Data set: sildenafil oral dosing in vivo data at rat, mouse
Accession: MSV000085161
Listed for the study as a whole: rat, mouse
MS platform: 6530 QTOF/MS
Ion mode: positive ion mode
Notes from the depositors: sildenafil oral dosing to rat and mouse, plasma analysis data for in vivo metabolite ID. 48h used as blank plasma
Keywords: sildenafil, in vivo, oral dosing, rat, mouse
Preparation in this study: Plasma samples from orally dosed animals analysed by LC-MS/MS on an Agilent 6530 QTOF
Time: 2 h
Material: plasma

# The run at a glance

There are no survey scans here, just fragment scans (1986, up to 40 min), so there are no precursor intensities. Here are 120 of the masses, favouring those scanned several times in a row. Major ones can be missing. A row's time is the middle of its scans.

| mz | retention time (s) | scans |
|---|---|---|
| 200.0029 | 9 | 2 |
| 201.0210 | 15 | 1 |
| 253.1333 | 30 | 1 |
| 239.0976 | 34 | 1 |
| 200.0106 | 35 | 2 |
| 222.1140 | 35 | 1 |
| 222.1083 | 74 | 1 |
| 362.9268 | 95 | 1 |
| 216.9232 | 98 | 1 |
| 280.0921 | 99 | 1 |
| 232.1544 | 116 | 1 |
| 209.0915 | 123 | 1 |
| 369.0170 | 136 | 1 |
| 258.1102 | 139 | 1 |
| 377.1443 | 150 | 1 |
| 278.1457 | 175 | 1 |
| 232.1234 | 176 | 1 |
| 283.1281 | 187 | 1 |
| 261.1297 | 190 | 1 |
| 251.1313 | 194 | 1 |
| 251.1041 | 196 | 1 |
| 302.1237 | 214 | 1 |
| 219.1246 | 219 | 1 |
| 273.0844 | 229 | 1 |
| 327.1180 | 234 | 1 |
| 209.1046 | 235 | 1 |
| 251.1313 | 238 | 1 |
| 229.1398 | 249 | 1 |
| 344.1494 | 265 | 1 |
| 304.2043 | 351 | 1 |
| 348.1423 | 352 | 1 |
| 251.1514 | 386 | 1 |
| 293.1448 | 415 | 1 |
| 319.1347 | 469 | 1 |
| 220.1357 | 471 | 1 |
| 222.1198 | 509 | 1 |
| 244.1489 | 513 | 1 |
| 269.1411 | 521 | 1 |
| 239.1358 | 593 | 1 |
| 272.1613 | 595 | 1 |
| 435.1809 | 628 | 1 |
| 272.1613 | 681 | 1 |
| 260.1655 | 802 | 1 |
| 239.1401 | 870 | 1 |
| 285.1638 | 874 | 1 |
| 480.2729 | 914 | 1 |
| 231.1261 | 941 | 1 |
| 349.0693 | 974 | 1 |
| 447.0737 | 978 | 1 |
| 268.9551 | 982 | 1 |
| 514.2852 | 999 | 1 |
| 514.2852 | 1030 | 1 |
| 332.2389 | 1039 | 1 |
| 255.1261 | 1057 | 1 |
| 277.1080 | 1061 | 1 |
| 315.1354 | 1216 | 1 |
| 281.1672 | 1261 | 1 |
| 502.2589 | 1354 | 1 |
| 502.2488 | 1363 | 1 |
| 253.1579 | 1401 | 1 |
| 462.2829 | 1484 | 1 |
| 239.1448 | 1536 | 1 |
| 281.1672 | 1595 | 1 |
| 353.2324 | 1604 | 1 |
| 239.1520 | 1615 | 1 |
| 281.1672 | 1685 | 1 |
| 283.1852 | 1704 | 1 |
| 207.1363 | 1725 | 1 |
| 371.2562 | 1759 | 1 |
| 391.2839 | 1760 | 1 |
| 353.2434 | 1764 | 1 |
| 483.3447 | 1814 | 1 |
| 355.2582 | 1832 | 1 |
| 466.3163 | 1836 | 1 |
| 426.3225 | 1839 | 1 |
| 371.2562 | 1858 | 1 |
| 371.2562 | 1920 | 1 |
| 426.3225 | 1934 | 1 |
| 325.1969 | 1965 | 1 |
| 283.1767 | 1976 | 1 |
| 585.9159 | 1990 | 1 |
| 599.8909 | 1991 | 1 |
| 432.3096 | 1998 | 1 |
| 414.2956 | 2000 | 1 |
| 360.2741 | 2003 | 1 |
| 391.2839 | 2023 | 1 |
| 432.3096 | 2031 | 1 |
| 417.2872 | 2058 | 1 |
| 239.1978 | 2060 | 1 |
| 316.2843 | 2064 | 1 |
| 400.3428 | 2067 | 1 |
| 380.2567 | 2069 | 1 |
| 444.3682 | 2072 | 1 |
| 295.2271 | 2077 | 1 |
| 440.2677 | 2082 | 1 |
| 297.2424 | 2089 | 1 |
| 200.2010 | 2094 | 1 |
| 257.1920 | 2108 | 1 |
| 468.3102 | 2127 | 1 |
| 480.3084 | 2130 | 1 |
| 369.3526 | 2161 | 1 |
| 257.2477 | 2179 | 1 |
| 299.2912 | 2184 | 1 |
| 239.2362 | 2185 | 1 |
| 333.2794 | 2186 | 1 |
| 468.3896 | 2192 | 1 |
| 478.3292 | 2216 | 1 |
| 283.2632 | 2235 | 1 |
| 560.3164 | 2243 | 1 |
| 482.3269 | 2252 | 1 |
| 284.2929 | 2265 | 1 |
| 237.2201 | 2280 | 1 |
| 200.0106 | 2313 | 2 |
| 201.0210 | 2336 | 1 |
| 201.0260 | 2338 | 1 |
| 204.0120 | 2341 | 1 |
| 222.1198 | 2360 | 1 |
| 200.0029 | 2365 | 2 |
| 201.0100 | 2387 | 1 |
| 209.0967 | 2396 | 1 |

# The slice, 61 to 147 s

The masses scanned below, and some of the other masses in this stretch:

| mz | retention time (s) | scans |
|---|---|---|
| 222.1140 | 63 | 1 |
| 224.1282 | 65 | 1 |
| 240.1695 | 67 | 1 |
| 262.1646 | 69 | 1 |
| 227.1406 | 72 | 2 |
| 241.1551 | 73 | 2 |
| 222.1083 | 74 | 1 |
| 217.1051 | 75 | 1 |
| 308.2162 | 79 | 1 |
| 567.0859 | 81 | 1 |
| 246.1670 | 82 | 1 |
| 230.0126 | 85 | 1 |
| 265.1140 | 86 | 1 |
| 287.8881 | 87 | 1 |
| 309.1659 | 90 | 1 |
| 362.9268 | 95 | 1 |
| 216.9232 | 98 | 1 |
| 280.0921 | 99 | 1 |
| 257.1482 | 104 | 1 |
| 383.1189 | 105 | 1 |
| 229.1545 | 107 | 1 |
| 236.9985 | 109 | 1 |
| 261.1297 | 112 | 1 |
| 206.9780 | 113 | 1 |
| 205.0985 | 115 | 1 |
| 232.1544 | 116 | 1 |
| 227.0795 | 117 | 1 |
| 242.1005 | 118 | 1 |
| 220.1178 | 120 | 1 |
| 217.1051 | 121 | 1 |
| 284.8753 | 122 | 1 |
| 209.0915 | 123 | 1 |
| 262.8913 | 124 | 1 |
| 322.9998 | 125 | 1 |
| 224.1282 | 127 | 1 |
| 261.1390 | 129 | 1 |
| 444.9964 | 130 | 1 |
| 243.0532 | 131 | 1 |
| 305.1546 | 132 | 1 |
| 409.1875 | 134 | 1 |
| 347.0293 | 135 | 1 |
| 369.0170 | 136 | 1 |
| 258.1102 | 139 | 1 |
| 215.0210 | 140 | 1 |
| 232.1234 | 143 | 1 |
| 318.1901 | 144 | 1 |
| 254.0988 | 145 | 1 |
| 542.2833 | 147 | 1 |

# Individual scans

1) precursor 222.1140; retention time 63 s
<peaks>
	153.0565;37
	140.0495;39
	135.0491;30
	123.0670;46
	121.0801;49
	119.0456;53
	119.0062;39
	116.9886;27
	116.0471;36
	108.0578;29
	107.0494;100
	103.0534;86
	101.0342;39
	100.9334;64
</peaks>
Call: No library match. Formula: undetermined. Small ions: 107.0494 C7H7O+.

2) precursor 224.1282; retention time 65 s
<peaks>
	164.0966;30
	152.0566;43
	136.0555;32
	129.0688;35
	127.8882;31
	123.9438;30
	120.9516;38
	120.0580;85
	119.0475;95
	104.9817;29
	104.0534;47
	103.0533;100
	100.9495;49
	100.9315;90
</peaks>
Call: Tentative composition C12H18NO3+. Some main peaks are unassigned, so the spectrum may be mixed.

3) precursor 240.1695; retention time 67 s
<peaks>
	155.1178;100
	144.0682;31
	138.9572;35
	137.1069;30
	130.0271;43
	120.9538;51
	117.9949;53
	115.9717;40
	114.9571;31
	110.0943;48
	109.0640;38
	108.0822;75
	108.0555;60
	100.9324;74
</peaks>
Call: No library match. Formula: undetermined. Small ions: 155.1178 C8H15N2O+, 108.0555 C5H6N3+.

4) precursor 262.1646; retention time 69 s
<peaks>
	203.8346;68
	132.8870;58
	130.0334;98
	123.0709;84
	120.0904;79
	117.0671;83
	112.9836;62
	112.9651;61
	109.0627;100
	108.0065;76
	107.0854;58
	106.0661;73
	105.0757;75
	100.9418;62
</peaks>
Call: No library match. Formula: undetermined.

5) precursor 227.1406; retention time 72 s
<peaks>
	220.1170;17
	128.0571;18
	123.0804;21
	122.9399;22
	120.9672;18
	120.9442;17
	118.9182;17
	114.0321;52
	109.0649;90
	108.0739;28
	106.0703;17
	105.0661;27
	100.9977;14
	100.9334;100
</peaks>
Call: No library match. Formula: undetermined. Small ions: 109.0649 C7H9O+, 105.0661 C3H9N2O2+.

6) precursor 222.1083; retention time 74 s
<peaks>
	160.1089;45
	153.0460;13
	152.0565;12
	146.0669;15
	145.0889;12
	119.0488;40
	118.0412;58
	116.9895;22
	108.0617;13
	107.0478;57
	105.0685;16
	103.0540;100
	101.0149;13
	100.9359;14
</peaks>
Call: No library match. Formula: undetermined.

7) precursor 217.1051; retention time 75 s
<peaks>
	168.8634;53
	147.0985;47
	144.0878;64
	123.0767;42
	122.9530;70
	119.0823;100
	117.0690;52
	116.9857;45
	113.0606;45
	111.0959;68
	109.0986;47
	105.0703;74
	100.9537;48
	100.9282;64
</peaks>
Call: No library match. Formula: undetermined. Small ions: 105.0703 C8H9+.

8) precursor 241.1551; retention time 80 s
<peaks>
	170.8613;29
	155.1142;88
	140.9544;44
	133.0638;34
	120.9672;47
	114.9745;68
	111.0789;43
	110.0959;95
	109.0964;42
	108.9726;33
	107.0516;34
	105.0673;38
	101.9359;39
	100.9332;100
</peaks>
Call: Tentative composition C12H21N2O3+. This scan alone may not settle the call. Some main peaks are unassigned, so the spectrum may be mixed.

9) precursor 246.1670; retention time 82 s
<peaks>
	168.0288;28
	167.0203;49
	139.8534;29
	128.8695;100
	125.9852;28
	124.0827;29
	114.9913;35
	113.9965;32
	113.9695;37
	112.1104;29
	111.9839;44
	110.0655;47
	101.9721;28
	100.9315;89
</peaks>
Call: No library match. Formula: undetermined.

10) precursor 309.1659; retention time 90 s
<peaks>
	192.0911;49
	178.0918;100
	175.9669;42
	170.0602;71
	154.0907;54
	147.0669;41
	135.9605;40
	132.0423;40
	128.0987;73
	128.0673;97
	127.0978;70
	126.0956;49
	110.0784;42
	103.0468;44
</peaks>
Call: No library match. Formula: undetermined. Small ions: 147.0669 C7H7N4+, 127.0978 C5H11N4+.

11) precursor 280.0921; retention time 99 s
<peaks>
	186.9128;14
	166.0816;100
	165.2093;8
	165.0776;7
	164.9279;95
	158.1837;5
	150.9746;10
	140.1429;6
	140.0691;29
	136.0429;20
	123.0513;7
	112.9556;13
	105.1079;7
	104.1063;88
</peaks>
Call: Tentative composition C8H20NNaO6P+.

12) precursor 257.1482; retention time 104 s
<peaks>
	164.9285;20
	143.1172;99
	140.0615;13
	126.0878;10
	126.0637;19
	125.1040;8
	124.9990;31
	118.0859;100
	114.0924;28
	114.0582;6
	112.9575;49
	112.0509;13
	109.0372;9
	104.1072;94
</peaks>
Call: Tentative composition C10H22N2NaO4+. This scan alone may not settle the call. Confidence 0.83.
Fragment ions:
  m/z 104.1072 C5H14NO+
  m/z 109.0372 C3H6N2NaO+
  m/z 114.0924 C6H12NO+
  m/z 118.0859 C5H12NO2+
  m/z 143.1172 C7H15N2O+

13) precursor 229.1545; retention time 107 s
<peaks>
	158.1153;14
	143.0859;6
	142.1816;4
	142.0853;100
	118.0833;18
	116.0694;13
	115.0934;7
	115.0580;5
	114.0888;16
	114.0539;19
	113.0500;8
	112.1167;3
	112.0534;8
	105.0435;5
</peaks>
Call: Tentative composition C11H21N2O3+. This scan alone may not settle the call.

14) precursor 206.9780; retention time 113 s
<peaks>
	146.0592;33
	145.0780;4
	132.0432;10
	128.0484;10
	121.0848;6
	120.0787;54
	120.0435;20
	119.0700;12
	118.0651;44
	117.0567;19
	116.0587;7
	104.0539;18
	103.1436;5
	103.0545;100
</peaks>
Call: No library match. Formula: undetermined.

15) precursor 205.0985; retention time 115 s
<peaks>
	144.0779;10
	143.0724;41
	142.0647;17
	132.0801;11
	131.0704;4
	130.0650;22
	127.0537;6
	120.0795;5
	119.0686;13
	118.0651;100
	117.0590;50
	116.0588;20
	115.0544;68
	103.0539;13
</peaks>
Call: C11H13N2O2+; most likely C11H12N2O2 as [M+H]+. No structure assigned. Confidence 0.85.
Chance of each structure for C11H12N2O2 [M+H]+:
  Tryptophan, NC(Cc1c[nH]c2ccccc12)C(=O)O, p=0.16
  not listed, p=0.84
Fragment ions:
  m/z 103.0539 C8H7+
  m/z 115.0544 C9H7+
  m/z 118.0651 C8H8N+
  m/z 127.0537 C10H7+
  m/z 130.0650 C9H8N+
  m/z 132.0801 C9H10N+
  m/z 142.0647 C10H8N+
  m/z 143.0724 C10H9N+•

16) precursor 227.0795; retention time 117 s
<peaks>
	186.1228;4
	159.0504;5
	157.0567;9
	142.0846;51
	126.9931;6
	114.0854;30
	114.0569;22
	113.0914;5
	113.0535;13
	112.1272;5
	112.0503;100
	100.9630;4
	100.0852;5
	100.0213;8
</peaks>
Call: Tentative composition C11H12N2NaO2+. Another ion of the same compound would help confirm this. Some main peaks are unassigned, so the spectrum may be mixed.

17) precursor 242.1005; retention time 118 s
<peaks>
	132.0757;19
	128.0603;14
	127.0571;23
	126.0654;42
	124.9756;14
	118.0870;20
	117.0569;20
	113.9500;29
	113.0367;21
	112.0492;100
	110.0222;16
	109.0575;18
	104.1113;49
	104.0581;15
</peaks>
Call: Tentative composition C9H17NNaO5+. Another ion of the same compound would help confirm this. Confidence 0.76.
Fragment ions:
  m/z 110.0222 C3H5NNaO2+
  m/z 117.0569 C8H7N+•
  m/z 118.0870 C5H12NO2+

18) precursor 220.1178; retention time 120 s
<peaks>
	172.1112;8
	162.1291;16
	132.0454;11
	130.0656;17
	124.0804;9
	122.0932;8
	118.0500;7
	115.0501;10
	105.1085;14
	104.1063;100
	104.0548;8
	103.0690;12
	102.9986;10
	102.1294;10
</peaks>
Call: Tentative composition C9H18NO5+. Confidence 0.86.
Fragment ions:
  m/z 104.1063 C5H14NO+
  m/z 118.0500 C4H8NO3+
  m/z 130.0656 C9H8N+
  m/z 132.0454 C8H6NO+

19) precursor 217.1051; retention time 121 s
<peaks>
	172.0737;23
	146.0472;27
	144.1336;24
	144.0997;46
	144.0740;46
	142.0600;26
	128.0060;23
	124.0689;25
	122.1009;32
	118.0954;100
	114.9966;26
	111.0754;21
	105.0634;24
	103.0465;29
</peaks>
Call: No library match. Formula: undetermined.

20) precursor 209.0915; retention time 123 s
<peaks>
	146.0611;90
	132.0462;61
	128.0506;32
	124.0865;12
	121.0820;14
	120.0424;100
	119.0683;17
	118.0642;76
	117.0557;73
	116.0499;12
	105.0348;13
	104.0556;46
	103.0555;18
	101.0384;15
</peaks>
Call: Ion formula C10H13N2O3+; adduct and structure open. This scan alone may not settle the call.

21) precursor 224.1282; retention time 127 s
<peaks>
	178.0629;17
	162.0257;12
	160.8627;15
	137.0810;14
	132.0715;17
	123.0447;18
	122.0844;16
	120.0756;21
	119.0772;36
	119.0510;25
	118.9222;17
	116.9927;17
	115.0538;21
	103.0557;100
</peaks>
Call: Tentative composition C12H18NO3+. Some main peaks are unassigned, so the spectrum may be mixed.

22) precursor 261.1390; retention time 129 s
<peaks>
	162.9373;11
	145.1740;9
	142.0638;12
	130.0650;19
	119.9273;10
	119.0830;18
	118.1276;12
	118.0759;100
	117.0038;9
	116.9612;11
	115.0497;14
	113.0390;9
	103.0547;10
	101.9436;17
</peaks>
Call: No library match. Formula: undetermined. Small ions: 130.0650 C9H8N+, 113.0390 C9H5+, 103.0547 C8H7+. Possible markers: 130.0650 (indole methylene).

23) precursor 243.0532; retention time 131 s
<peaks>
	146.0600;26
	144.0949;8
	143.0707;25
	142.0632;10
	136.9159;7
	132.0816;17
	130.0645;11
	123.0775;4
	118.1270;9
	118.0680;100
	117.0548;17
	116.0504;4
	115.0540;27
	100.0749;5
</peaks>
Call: Tentative composition C11H12KN2O2+. Another ion of the same compound would help confirm this. Some main peaks are unassigned, so the spectrum may be mixed.

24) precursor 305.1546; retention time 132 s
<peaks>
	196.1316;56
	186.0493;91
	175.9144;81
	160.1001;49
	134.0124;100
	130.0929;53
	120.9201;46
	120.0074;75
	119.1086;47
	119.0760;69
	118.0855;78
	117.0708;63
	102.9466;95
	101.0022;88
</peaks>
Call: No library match. Formula: undetermined.

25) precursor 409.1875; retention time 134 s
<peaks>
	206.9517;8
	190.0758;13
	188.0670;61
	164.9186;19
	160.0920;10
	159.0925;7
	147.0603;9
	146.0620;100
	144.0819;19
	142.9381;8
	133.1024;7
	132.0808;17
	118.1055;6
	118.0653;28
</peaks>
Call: Tentative composition C22H25N4O4+. Another ion of the same compound would help confirm this. Some main peaks are unassigned, so the spectrum may be mixed.

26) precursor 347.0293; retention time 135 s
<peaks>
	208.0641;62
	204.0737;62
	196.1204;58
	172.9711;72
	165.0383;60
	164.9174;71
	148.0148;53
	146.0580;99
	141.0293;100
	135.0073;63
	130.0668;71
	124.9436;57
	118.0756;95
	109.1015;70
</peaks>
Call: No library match. Formula: undetermined. Small ions: 141.0293 C5H5N2O3+, 109.1015 C8H13+.

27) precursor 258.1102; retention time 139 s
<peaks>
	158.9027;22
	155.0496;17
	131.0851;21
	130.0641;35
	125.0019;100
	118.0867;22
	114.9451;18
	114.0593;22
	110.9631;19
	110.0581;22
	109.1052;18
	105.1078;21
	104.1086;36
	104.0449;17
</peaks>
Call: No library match. Formula: undetermined. Small ions: 118.0867 C5H12NO2+.

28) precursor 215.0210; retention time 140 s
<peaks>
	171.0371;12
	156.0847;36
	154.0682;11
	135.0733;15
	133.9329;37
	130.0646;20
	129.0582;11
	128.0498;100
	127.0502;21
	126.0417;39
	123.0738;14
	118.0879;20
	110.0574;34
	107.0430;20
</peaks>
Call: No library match. Formula: undetermined. Small ions: 127.0502 C5H7N2O2+.

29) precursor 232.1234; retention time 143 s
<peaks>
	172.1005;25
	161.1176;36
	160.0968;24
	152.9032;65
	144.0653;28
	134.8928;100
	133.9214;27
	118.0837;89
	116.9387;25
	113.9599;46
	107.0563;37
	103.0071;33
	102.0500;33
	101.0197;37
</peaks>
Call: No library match. Formula: undetermined.

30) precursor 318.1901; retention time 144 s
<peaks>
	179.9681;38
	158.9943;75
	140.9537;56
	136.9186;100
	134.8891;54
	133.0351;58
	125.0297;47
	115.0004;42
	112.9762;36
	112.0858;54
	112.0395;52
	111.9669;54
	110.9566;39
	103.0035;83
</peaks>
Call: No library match. Formula: undetermined. Small ions: 112.0395 C5H6NO2+.

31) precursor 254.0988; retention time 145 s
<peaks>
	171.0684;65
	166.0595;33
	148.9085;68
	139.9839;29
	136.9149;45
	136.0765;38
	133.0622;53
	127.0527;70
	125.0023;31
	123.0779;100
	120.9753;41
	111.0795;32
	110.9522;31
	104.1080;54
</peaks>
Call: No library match. Formula: undetermined.

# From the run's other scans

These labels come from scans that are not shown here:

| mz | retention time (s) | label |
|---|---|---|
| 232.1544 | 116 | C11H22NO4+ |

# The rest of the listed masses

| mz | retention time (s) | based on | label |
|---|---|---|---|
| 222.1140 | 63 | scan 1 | no label |
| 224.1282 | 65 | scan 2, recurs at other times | tentatively C12H18NO3+ (the spectrum may be mixed) (perhaps background, or a peak's tail) |
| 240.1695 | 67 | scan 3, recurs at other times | no label (perhaps background, or a peak's tail) |
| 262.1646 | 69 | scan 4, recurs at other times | no label (perhaps background, or a peak's tail) |
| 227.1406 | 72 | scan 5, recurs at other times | no label (perhaps background, or a peak's tail) |
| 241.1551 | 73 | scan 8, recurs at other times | tentatively C12H21N2O3+ (the spectrum may be mixed) (perhaps background, or a peak's tail) |
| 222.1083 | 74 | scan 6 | no label |
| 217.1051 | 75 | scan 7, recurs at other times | no label (perhaps background, or a peak's tail) |
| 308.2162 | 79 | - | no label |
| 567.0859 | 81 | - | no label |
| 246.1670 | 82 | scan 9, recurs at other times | no label (perhaps background, or a peak's tail) |
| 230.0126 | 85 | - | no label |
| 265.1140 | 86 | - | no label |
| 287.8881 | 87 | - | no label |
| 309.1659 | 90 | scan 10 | no label |
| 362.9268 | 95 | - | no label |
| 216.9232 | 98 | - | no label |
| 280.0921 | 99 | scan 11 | tentatively C8H20NNaO6P+ |
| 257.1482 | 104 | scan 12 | tentatively C10H22N2NaO4+ |
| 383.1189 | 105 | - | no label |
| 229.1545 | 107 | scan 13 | tentatively C11H21N2O3+ |
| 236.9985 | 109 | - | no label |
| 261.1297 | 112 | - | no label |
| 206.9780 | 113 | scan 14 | no label |
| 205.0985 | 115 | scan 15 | probably C11H12N2O2 [M+H]+ |
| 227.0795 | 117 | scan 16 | tentatively C11H12N2NaO2+ (the spectrum may be mixed) |
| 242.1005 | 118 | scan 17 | tentatively C9H17NNaO5+ |
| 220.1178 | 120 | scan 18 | tentatively C9H18NO5+ |
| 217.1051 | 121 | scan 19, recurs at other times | no label (perhaps background, or a peak's tail) |
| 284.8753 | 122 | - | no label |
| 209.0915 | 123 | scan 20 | probably C10H13N2O3+ |
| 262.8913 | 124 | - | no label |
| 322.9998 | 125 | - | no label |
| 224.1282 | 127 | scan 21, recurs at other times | tentatively C12H18NO3+ (the spectrum may be mixed) (perhaps background, or a peak's tail) |
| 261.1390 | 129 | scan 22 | no label |
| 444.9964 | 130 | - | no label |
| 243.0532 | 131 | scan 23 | tentatively C11H12KN2O2+ (the spectrum may be mixed) |
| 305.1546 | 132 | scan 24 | no label |
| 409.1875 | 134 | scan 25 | tentatively C22H25N4O4+ (the spectrum may be mixed) |
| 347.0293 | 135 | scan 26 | no label |
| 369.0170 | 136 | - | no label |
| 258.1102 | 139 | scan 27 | no label |
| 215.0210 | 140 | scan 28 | no label |
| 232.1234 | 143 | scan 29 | no label |
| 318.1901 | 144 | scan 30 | no label |
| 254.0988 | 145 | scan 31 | no label |
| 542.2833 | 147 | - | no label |